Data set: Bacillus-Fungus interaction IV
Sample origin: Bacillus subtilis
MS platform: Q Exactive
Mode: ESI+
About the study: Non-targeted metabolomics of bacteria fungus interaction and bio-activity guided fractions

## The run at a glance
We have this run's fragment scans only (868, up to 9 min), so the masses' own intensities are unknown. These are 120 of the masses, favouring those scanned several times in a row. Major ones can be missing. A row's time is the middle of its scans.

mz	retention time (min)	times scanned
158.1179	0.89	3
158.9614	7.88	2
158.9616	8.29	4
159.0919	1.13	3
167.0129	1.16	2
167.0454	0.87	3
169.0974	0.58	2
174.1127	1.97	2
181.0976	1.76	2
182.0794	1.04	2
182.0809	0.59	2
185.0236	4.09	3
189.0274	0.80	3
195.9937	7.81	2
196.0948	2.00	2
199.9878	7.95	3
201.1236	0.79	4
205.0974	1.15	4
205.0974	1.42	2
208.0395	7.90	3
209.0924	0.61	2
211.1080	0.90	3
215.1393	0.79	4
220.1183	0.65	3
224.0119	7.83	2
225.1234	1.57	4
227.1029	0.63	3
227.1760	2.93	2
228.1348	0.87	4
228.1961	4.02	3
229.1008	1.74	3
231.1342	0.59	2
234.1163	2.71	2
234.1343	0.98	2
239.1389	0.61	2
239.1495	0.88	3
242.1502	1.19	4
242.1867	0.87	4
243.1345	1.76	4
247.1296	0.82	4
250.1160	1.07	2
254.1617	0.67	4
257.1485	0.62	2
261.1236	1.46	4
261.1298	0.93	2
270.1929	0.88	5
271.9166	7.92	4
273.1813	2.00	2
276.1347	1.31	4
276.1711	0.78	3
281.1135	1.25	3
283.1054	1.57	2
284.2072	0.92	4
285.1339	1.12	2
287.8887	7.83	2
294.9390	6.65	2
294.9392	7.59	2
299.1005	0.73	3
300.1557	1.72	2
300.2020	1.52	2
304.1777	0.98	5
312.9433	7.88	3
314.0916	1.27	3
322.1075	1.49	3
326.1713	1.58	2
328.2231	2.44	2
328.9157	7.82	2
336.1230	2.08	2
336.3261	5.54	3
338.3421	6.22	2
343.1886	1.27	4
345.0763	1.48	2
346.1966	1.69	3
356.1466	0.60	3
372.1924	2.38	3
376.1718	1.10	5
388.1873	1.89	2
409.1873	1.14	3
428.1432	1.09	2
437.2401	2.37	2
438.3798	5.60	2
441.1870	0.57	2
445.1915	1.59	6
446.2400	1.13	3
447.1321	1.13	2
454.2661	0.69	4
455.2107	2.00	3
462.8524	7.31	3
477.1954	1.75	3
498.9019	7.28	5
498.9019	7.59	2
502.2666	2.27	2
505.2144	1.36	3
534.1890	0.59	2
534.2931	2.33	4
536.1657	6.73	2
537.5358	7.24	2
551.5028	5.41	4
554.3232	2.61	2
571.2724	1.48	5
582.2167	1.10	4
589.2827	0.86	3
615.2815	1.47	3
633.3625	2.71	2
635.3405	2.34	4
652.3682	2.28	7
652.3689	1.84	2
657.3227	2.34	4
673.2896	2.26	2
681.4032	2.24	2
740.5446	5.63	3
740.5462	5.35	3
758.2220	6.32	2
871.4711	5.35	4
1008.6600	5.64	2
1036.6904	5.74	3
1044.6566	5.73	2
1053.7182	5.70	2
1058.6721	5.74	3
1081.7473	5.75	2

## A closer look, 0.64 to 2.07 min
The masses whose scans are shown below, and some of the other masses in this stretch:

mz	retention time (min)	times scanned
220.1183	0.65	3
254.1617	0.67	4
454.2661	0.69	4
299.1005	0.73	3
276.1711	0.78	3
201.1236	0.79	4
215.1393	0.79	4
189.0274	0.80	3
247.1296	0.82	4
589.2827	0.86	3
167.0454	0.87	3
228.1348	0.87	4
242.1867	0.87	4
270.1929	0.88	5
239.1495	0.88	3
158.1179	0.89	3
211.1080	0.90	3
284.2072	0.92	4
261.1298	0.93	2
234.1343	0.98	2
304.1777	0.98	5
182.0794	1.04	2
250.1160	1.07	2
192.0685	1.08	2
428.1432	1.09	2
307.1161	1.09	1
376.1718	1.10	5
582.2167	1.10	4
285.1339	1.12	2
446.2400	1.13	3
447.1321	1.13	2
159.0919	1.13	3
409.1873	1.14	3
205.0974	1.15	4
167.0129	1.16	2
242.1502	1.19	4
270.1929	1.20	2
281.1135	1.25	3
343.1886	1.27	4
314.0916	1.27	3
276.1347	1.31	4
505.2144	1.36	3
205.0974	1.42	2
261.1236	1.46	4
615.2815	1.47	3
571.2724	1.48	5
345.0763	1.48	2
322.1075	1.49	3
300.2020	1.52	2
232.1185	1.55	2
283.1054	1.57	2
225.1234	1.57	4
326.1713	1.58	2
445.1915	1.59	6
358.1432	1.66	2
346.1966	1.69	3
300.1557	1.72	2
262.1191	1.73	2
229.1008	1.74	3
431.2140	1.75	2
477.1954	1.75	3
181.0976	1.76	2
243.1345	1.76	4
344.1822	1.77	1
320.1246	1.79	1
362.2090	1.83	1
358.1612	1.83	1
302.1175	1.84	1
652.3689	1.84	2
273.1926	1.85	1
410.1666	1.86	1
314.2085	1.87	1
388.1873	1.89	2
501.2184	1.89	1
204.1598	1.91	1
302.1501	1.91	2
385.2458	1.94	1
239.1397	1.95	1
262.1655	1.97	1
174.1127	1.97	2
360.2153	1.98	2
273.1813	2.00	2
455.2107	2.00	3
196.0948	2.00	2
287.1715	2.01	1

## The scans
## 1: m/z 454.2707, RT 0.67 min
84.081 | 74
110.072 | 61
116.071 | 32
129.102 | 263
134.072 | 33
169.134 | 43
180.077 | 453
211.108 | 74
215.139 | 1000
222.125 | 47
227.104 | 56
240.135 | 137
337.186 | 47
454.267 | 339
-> Candidate ion formulas, none certain: C26H36N3O4+, score 0.55. Top candidate: [M+H]+ of C26H35N3O4. Assuming C26H36N3O4+: assigned ions: 240.135 C11H18N3O3+, 215.139 C10H19N2O3+, 211.108 C10H15N2O3+, 180.077 C8H10N3O2+, 129.102 C6H13N2O+, 84.081 C5H10N+.

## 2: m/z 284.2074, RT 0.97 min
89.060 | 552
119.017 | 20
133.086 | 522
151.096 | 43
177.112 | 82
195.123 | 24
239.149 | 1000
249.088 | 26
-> Neutral losses: C2H7N to 239.149. Assigned ions: 239.149 C10H23O6+, 151.096 C6H15O4+, 133.086 C6H13O3+, 89.060 C4H9O2+. Tentatively 3,6,9,12,15-Pentaoxaheptadecan-1-ol, CCOCCOCCOCCOCCOCCO (C12H26O6, [M+NH4]+). Estimated probability 0.54. Class: Organooxygen compounds.
Structure candidates for C12H26O6 [M+NH4]+, most likely first:
  0.54 3,6,9,12,15-Pentaoxaheptadecan-1-ol, CCOCCOCCOCCOCCOCCO
  0.46 something else

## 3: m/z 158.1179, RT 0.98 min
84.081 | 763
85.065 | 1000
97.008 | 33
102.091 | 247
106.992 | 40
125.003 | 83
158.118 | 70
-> Fragment formulas: 102.091 C5H12NO+, 85.065 C5H9O+, 84.081 C5H10N+. Tentatively N-(4-oxopentyl)propanamide, CCC(=O)NCCCC(C)=O (C8H15NO2, [M+H]+). Estimated probability 0.70.
Structure candidates for C8H15NO2 [M+H]+, most likely first:
  0.70 N-(4-oxopentyl)propanamide, CCC(=O)NCCCC(C)=O
  0.30 something else

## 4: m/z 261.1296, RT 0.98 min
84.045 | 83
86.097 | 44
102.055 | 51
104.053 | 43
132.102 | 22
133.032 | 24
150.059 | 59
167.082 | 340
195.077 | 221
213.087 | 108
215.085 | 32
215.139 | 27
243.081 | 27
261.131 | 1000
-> Unknown.

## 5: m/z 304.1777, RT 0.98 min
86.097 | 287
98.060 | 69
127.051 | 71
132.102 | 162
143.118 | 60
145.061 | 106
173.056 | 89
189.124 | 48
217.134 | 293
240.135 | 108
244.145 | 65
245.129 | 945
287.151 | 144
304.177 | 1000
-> Neutral losses: NH3 to 287.151. Fragment formulas: 245.129 C14H17N2O2+, 217.134 C13H17N2O+, 86.097 C5H12N+. Likely N=C(N)NCCCC1NC(=O)C(Cc2ccccc2)NC1=O or a close isomer (C15H21N5O2, [M+H]+). Estimated probability 0.72. Class: Carboxylic acids and derivatives.

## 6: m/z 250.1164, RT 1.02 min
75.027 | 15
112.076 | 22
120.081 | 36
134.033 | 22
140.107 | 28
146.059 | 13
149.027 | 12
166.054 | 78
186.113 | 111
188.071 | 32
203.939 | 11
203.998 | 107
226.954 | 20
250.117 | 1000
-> The ion is C10H17N3NaO3+. Another ion of the same compound would help confirm this.

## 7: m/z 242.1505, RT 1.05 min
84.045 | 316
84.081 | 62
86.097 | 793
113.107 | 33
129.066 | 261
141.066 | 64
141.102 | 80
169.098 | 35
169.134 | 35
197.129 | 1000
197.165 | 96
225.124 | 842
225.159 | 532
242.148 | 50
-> Neutral losses: NH3 to 225.124, CH3NO to 197.129. Assigned product ions: 225.124 C11H17N2O3+, 197.129 C10H17N2O2+, 86.097 C5H12N+, 84.045 C4H6NO+. Tentatively CC(C)CC1NC(=O)C(CCC(N)=O)NC1=O or a related isomer (C11H19N3O3, [M+H]+). Estimated probability 0.62. Class: Carboxylic acids and derivatives.

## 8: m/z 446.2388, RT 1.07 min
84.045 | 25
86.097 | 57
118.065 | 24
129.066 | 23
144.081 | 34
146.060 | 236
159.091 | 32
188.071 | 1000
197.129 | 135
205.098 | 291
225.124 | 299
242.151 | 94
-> Fragments: 225.124 C11H17N2O3+, 205.098 C11H13N2O2+, 188.071 C11H10NO2+. Likely formula C22H31N5O5 ([M+H]+, ion C22H32N5O5+). Estimated probability 1.00.
Structure candidates for C22H31N5O5 [M+H]+, most likely first:
  0.25 CC(C)CC(NC(=O)C(N)CCC(N)=O)C(=O)NC(Cc1c[nH]c2ccccc12)C(=O)O
  0.06 CCC(C)C(NC(=O)C(N)CCC(N)=O)C(=O)NC(Cc1c[nH]c2ccccc12)C(=O)O
  0.05 CC(C)CC(N)C(=O)NC(CCC(N)=O)C(=O)NC(Cc1c[nH]c2ccccc12)C(=O)O
  0.64 something else

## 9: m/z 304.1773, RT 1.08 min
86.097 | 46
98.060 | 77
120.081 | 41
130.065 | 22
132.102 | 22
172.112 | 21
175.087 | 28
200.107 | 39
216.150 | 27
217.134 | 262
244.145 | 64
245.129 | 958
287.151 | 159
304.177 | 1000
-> Neutral losses: NH3 to 287.151. Likely N=C(N)NCCCC1NC(=O)C(Cc2ccccc2)NC1=O or a close isomer (C15H21N5O2, [M+H]+). Estimated probability 0.75. Class: Carboxylic acids and derivatives.

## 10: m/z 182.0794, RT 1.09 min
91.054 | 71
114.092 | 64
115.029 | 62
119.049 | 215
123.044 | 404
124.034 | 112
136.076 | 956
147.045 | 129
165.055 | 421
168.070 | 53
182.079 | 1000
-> Ion formula probably C7H13NNaO3+. This scan alone may not settle the call.

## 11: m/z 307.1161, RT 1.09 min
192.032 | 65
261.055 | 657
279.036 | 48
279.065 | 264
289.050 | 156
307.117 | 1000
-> The ion is C15H16N4NaO2+. Another ion of the same compound would help confirm this. Some main peaks are unassigned, so the spectrum may be mixed.

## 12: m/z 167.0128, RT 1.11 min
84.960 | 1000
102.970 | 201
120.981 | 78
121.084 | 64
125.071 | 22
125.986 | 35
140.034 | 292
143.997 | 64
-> Likely calcium adduct ion: CaC5H7N2O2+. Estimated probability 0.86.

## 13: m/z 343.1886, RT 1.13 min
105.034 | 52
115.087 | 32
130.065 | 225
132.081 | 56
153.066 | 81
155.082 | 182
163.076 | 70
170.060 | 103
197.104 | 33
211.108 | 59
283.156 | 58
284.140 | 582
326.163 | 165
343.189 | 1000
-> Neutral losses: NH3 to 326.163. Peaks explained: 284.140 C16H18N3O2+, 130.065 C9H8N+. Tentatively NC(N)=NCCCC1NC(=O)C(Cc2c[nH]c3ccccc23)NC1=O or a related isomer (C17H22N6O2, [M+H]+). Estimated probability 0.55. Class: Indoles and derivatives.

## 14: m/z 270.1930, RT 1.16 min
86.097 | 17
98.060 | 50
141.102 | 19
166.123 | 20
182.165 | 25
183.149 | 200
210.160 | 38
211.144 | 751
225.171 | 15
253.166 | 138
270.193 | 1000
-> Neutral losses: NH3 to 253.166. Assigned product ions: 253.166 C12H21N4O2+, 211.144 C11H19N2O2+, 183.149 C10H19N2O+, 98.060 C5H8NO+. Tentatively cyclo(L-Leu-Arg), CC(C)CC1NC(=O)C(CCCNC(=N)N)NC1=O or a related isomer (C12H23N5O2, [M+H]+). Estimated probability 0.51. Class: Carboxylic acids and derivatives.
Structure candidates for C12H23N5O2 [M+H]+, most likely first:
  0.36 cyclo(L-Leu-Arg), CC(C)CC1NC(=O)C(CCCNC(=N)N)NC1=O
  0.08 CCC(C)C1NC(=O)C(CCCNC(=N)N)NC1=O (in silico)
  0.56 something else

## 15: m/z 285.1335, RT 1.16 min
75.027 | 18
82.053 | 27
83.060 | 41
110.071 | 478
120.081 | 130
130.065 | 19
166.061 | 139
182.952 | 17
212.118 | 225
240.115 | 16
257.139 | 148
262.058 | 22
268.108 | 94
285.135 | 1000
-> Neutral losses: CO to 257.139. Peaks explained: 257.139 C14H17N4O+, 212.118 C13H14N3+, 166.061 C7H8N3O2+, 110.071 C5H8N3+. Likely CYCLO(-HIS-PHE), O=C1NC(Cc2cnc[nH]2)C(=O)NC1Cc1ccccc1 or a close isomer (C15H16N4O2, [M+H]+). Estimated probability 0.71. Class: Carboxylic acids and derivatives.

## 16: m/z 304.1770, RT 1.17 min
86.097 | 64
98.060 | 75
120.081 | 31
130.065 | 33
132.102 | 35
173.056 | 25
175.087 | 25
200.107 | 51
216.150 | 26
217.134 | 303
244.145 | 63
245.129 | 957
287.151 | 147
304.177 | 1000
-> Neutral losses: NH3 to 287.151. Fragments: 245.129 C14H17N2O2+, 217.134 C13H17N2O+. Likely N=C(N)NCCCC1NC(=O)C(Cc2ccccc2)NC1=O or a close isomer (C15H21N5O2, [M+H]+). Estimated probability 0.74. Class: Carboxylic acids and derivatives.

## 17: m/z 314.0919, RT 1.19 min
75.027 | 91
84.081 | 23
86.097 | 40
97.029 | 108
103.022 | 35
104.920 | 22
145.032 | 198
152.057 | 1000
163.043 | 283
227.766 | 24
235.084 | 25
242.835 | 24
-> Fragment formulas: 163.043 C6H11O3S+, 152.057 C5H6N5O+, 145.032 C6H9O2S+, 97.029 C5H5O2+. [M+H]+ of C11H15N5O4S, probably CSCC1OC(n2cnc3c(=O)[nH]c(N)nc32)C(O)C1O. Estimated probability 0.75. Class: 5'-deoxyribonucleosides.
Structure candidates for C11H15N5O4S [M+H]+, most likely first:
  0.75 CSCC1OC(n2cnc3c(=O)[nH]c(N)nc32)C(O)C1O
  0.25 something else

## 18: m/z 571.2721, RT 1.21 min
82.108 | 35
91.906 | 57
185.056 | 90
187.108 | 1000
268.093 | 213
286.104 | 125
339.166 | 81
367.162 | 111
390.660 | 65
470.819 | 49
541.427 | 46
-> Fragments: 286.104 C11H16N3O6+, 268.093 C11H14N3O5+, 187.108 C8H15N2O3+. Likely formula C24H38N6O10 ([M+H]+, ion C24H39N6O10+). Estimated probability 0.82.

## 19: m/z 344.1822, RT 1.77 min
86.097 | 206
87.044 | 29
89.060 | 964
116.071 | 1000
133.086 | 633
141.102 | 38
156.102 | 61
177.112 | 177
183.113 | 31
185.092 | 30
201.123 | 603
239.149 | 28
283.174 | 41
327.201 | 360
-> Assigned ions: 133.086 C6H13O3+, 116.071 C5H10NO2+, 89.060 C4H9O2+. Likely formula C15H25N3O6 ([M+H]+, ion C15H26N3O6+). Estimated probability 0.98. Class: Carboxylic acids and derivatives.
Structure candidates for C15H25N3O6 [M+H]+, most likely first:
  0.18 Asp-Ile-Pro, CCC(C)C(NC(=O)C(N)CC(=O)O)C(=O)N1CCCC1C(=O)O
  0.06 Asp-Leu-Pro, CC(C)CC(NC(=O)C(N)CC(=O)O)C(=O)N1CCCC1C(=O)O
  0.76 something else

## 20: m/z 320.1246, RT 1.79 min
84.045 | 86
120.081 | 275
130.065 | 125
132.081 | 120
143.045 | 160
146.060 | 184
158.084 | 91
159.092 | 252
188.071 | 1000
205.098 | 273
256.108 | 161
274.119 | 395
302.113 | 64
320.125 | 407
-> Neutral losses: CH2O2 to 274.119, CH2O2 + H2O to 256.108. Peaks explained: 274.119 C14H16N3O3+, 188.071 C11H10NO2+. Tentatively NC(CC(=O)NC(Cc1c[nH]c2ccccc12)C(=O)O)C(=O)O or a related isomer (C15H17N3O5, [M+H]+). Estimated probability 0.52. Class: Carboxylic acids and derivatives.
Structure candidates for C15H17N3O5 [M+H]+, most likely first:
  0.40 NC(CC(=O)NC(Cc1c[nH]c2ccccc12)C(=O)O)C(=O)O
  0.21 aspartyltryptophan, NC(CC(=O)O)C(=O)NC(Cc1c[nH]c2ccccc12)C(=O)O
  0.39 something else

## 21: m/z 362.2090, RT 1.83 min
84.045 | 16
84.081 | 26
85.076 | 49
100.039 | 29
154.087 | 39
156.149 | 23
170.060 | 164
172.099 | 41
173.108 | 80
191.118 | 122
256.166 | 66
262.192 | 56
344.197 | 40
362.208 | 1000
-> Ion formula probably C19H28N3O4+. Estimated probability 0.62.

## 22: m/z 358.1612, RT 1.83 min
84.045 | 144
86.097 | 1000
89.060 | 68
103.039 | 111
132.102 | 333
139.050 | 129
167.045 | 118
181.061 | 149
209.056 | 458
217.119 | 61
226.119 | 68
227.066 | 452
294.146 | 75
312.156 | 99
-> Peaks explained: 227.066 C9H11N2O5+, 209.056 C9H9N2O4+, 181.061 C8H9N2O3+, 132.102 C6H14NO2+, 86.097 C5H12N+, 84.045 C4H6NO+. Likely formula C15H23N3O7 ([M+H]+, ion C15H24N3O7+). Estimated probability 0.74.

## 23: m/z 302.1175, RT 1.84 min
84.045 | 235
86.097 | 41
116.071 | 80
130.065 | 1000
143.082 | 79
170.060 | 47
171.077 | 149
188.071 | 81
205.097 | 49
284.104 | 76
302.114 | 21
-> Low-mass fragments fit 171.077 C7H11N2O3+, 143.082 C6H11N2O2+, 130.065 C9H8N+, 116.071 C5H10NO2+, 84.045 C4H6NO+. Candidate ion formulas, none certain: C20H16NO2+, score 0.50; C12H20N3O4S+, score 0.49.

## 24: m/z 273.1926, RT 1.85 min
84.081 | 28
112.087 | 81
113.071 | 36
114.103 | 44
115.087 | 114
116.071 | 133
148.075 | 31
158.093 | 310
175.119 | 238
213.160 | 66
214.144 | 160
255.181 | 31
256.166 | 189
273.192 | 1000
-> Assigned ions: 256.166 C12H22N3O3+, 175.119 C6H15N4O2+, 158.093 C6H12N3O2+. [M+H]+ of Arg-C6:0 (C12H24N4O3); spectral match. CCCCCC(=O)NC(CCCNC(=N)N)C(=O)O

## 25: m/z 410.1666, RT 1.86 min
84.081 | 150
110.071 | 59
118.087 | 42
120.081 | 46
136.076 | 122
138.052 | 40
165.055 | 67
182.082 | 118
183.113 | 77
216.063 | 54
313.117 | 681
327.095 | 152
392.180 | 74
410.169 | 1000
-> Ion formula probably C20H25N3NaO5+. Another ion of the same compound would help confirm this. Estimated probability 0.67.

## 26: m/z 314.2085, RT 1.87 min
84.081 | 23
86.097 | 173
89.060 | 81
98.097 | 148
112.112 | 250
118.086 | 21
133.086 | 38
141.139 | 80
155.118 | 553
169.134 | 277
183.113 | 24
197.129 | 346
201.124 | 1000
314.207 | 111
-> Peaks explained: 201.124 C9H17N2O3+, 197.129 C10H17N2O2+, 169.134 C9H17N2O+, 155.118 C8H15N2O+, 112.112 C7H14N+, 86.097 C5H12N+. Likely formula C15H27N3O4 ([M+H]+, ion C15H28N3O4+). Estimated probability 0.70. Class: Carboxylic acids and derivatives.

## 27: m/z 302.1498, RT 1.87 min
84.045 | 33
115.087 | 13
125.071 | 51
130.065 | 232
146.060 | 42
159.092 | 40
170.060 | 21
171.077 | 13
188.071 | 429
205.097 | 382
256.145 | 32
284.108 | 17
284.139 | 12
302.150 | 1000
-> Assigned product ions: 205.097 C11H13N2O2+, 188.071 C11H10NO2+. Tentatively prolyltryptophan, O=C(O)C(Cc1c[nH]c2ccccc12)NC(=O)C1CCCN1 or a related isomer (C16H19N3O3, [M+H]+). Estimated probability 0.70. Class: Carboxylic acids and derivatives.

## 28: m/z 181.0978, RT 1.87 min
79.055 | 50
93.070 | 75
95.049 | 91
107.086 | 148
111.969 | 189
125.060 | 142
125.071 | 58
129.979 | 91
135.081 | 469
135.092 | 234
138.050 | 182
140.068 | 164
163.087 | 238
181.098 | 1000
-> Neutral losses: H2O to 163.087, CH2O2 to 135.092. Fragments: 163.087 C9H11N2O+, 135.092 C8H11N2+. The ion is C9H13N2O2+.

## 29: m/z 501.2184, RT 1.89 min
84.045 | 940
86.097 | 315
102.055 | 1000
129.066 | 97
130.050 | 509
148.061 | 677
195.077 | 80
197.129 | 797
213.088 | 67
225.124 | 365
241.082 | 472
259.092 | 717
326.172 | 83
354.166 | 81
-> Assigned ions: 102.055 C4H8NO2+, 84.045 C4H6NO+. Likely formula C21H32N4O10 ([M+H]+, ion C21H33N4O10+). Estimated probability 0.88.
Structure candidates for C21H32N4O10 [M+H]+, most likely first:
  0.13 CC(C)CC(NC(=O)C1CCC(=O)N1)C(=O)NC(CCC(=O)O)C(=O)NC(CCC(=O)O)C(=O)O (in silico)
  0.05 CCC(C)C(NC(=O)C1CCC(=O)N1)C(=O)NC(CCC(=O)O)C(=O)NC(CCC(=O)O)C(=O)O (in silico)
  0.82 something else

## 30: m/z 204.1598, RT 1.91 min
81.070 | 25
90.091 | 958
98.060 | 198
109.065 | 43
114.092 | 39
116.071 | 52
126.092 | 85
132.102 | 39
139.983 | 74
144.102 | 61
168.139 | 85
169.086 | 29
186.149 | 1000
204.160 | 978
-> Likely formula C10H21NO3 ([M+H]+, ion C10H22NO3+). Estimated probability 0.99.
Structure candidates for C10H21NO3 [M+H]+, most likely first:
  0.06 6-hydroxy-N-(4-hydroxybutyl)hexanamide, O=C(CCCCCO)NCCCCO
  0.05 CCCC(O)CC(=O)NCCCCO (in silico)
  0.89 something else

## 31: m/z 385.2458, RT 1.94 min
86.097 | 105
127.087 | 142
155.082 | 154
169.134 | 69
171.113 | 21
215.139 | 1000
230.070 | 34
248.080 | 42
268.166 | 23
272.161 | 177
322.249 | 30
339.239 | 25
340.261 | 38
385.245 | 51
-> Likely formula C18H32N4O5 ([M+H]+, ion C18H33N4O5+). Estimated probability 0.99. Class: Polypeptides.
Structure candidates for C18H32N4O5 [M+H]+, most likely first:
  0.11 CCC(C)C(N)C(=O)NCC(=O)N1CCCC1C(=O)NC(C(=O)O)C(C)C (in silico)
  0.11 CC(C)CC(N)C(=O)NCC(=O)N1CCCC1C(=O)NC(C(=O)O)C(C)C (in silico)
  0.78 something else

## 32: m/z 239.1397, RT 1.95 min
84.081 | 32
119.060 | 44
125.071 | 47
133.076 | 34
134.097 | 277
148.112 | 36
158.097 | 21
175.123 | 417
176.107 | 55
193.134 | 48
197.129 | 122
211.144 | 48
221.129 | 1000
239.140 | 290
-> The ion is C12H19N2O3+. Estimated probability 0.99.

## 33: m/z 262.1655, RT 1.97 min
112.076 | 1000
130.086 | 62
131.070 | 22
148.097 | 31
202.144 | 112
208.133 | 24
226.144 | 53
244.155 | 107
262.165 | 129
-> Fragments: 244.155 C12H22NO4+, 202.144 C10H20NO3+, 112.076 C6H10NO+. Likely formula C12H23NO5 ([M+H]+, ion C12H24NO5+). Estimated probability 0.93.

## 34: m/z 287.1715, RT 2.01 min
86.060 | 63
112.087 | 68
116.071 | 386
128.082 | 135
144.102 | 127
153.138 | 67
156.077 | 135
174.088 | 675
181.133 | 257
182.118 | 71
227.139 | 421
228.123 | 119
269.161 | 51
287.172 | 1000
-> Peaks explained: 227.139 C11H19N2O3+, 181.133 C10H17N2O+, 174.088 C6H12N3O3+, 156.077 C6H10N3O2+, 128.082 C5H10N3O+, 116.071 C5H10NO2+. Likely formula C12H22N4O4 ([M+H]+, ion C12H23N4O4+). Estimated probability 0.99. Class: Carboxylic acids and derivatives.

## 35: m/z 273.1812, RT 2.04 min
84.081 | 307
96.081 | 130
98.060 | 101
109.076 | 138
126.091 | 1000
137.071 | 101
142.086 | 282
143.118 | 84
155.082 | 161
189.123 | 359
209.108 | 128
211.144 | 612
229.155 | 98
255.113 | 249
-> Assigned product ions: 211.144 C11H19N2O2+, 189.123 C8H17N2O3+, 126.091 C7H12NO+. Likely formula C13H24N2O4 ([M+H]+, ion C13H25N2O4+). Estimated probability 0.94.

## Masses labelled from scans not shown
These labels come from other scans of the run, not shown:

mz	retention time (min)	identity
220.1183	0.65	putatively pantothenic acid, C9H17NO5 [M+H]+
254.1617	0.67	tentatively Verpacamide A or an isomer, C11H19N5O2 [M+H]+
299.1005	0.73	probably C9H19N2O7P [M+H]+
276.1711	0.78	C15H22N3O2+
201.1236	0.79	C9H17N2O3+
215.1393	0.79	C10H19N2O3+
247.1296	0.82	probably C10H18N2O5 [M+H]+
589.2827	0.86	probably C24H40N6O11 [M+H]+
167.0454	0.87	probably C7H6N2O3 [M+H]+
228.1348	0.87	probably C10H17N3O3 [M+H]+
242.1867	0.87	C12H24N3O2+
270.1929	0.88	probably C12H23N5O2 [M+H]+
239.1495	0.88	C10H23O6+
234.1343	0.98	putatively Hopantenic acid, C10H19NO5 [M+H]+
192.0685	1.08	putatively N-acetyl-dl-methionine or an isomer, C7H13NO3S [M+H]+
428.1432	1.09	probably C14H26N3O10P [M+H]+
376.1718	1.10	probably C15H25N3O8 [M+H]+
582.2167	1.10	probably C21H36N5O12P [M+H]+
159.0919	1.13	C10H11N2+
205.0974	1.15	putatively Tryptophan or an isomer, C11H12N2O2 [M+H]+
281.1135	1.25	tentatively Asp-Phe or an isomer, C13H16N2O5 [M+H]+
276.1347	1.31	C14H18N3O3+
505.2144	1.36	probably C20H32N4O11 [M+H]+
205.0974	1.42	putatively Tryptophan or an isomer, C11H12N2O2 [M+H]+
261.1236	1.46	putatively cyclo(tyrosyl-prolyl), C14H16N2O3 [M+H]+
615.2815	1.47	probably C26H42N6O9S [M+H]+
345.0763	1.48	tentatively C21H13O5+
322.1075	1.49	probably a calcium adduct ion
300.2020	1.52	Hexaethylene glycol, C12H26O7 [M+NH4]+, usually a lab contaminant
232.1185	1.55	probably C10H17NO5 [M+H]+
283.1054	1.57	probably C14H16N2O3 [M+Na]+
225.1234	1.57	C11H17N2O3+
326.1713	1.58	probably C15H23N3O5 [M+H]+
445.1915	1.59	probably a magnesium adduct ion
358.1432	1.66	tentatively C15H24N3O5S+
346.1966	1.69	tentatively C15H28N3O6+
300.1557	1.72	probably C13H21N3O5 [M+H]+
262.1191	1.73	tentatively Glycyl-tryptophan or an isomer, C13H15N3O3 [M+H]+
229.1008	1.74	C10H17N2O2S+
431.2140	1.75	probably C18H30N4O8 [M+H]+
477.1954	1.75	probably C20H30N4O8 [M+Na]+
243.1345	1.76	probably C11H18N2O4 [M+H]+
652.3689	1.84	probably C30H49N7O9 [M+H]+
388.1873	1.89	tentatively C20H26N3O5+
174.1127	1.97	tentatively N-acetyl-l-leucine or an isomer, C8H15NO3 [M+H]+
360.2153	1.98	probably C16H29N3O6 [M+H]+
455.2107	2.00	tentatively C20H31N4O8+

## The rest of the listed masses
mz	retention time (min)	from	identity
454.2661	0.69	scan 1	no label
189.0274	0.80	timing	probably [M+Na]+ of the molecule that gives 167.0454 (C7H6N2O3)
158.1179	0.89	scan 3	tentatively N-(4-oxopentyl)propanamide, C8H15NO2 [M+H]+
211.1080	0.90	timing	probably [M+H-NH3]+ of the molecule that gives 228.1348 (C10H17N3O3)
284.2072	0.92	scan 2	tentatively 3,6,9,12,15-Pentaoxaheptadecan-1-ol, C12H26O6 [M+NH4]+, usually a lab contaminant
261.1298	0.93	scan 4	no label
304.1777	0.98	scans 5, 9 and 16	likely N=C(N)NCCCC1NC(=O)C(Cc2ccccc2)NC1=O or an isomer, C15H21N5O2 [M+H]+
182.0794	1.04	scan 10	tentatively C7H13NNaO3+
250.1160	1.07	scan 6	probably C10H17N3NaO3+
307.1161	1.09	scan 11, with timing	probably [M+Na]+ of the molecule that gives 285.1339 (likely CYCLO(-HIS-PHE) or an isomer)
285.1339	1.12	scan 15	likely CYCLO(-HIS-PHE) or an isomer, C15H16N4O2 [M+H]+
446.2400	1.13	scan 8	probably C22H31N5O5 [M+H]+
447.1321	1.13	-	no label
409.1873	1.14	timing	probably [2M+H]+ of the molecule that gives 205.0974 (putatively Tryptophan or an isomer)
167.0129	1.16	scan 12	probably a calcium adduct ion
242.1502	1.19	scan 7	tentatively CC(C)CC1NC(=O)C(CCC(N)=O)NC1=O or an isomer, C11H19N3O3 [M+H]+
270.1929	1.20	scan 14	tentatively cyclo(L-Leu-Arg) or an isomer, C12H23N5O2 [M+H]+
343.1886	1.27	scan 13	tentatively NC(N)=NCCCC1NC(=O)C(Cc2c[nH]c3ccccc23)NC1=O or an isomer, C17H22N6O2 [M+H]+
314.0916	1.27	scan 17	likely CSCC1OC(n2cnc3c(=O)[nH]c(N)nc32)C(O)C1O, C11H15N5O4S [M+H]+
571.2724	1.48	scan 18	probably C24H38N6O10 [M+H]+
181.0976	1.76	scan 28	probably C9H13N2O2+
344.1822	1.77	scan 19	probably C15H25N3O6 [M+H]+
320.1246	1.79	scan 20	tentatively NC(CC(=O)NC(Cc1c[nH]c2ccccc12)C(=O)O)C(=O)O or an isomer, C15H17N3O5 [M+H]+
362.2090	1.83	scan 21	tentatively C19H28N3O4+
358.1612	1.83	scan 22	probably C15H23N3O7 [M+H]+
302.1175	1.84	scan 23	no label
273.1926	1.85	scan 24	putatively Arg-C6:0, C12H24N4O3 [M+H]+
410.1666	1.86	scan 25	tentatively C20H25N3NaO5+
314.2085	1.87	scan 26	probably C15H27N3O4 [M+H]+
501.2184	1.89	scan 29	probably C21H32N4O10 [M+H]+
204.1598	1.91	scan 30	probably C10H21NO3 [M+H]+
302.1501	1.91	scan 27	tentatively prolyltryptophan or an isomer, C16H19N3O3 [M+H]+
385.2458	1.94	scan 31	probably C18H32N4O5 [M+H]+
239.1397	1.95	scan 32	C12H19N2O3+
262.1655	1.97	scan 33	probably C12H23NO5 [M+H]+
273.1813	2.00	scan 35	probably C13H24N2O4 [M+H]+
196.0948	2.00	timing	probably [M+Na]+ of the molecule that gives 174.1127 (tentatively N-acetyl-l-leucine or an isomer)
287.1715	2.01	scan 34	probably C12H22N4O4 [M+H]+

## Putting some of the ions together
- At 0.87 min, 2 masses probably come from one molecule, C7H6N2O3: 167.0454 [M+H]+ and 189.0274 [M+Na]+.
- At 0.87 min, 2 masses probably come from one molecule, C10H17N3O3: 228.1348 [M+H]+ and 211.1080 [M+H-NH3]+.
- At 1.12 min, 2 masses probably come from one molecule, likely CYCLO(-HIS-PHE) or an isomer (C15H16N4O2): 285.1339 [M+H]+ and 307.1161 [M+Na]+.
- At 1.15 min, 2 masses probably come from one molecule, putatively Tryptophan or an isomer (C11H12N2O2): 205.0974 [M+H]+ and 409.1873 [2M+H]+.
- At 1.97 min, 2 masses probably come from one molecule, tentatively N-acetyl-l-leucine or an isomer (C8H15NO3): 174.1127 [M+H]+ and 196.0948 [M+Na]+.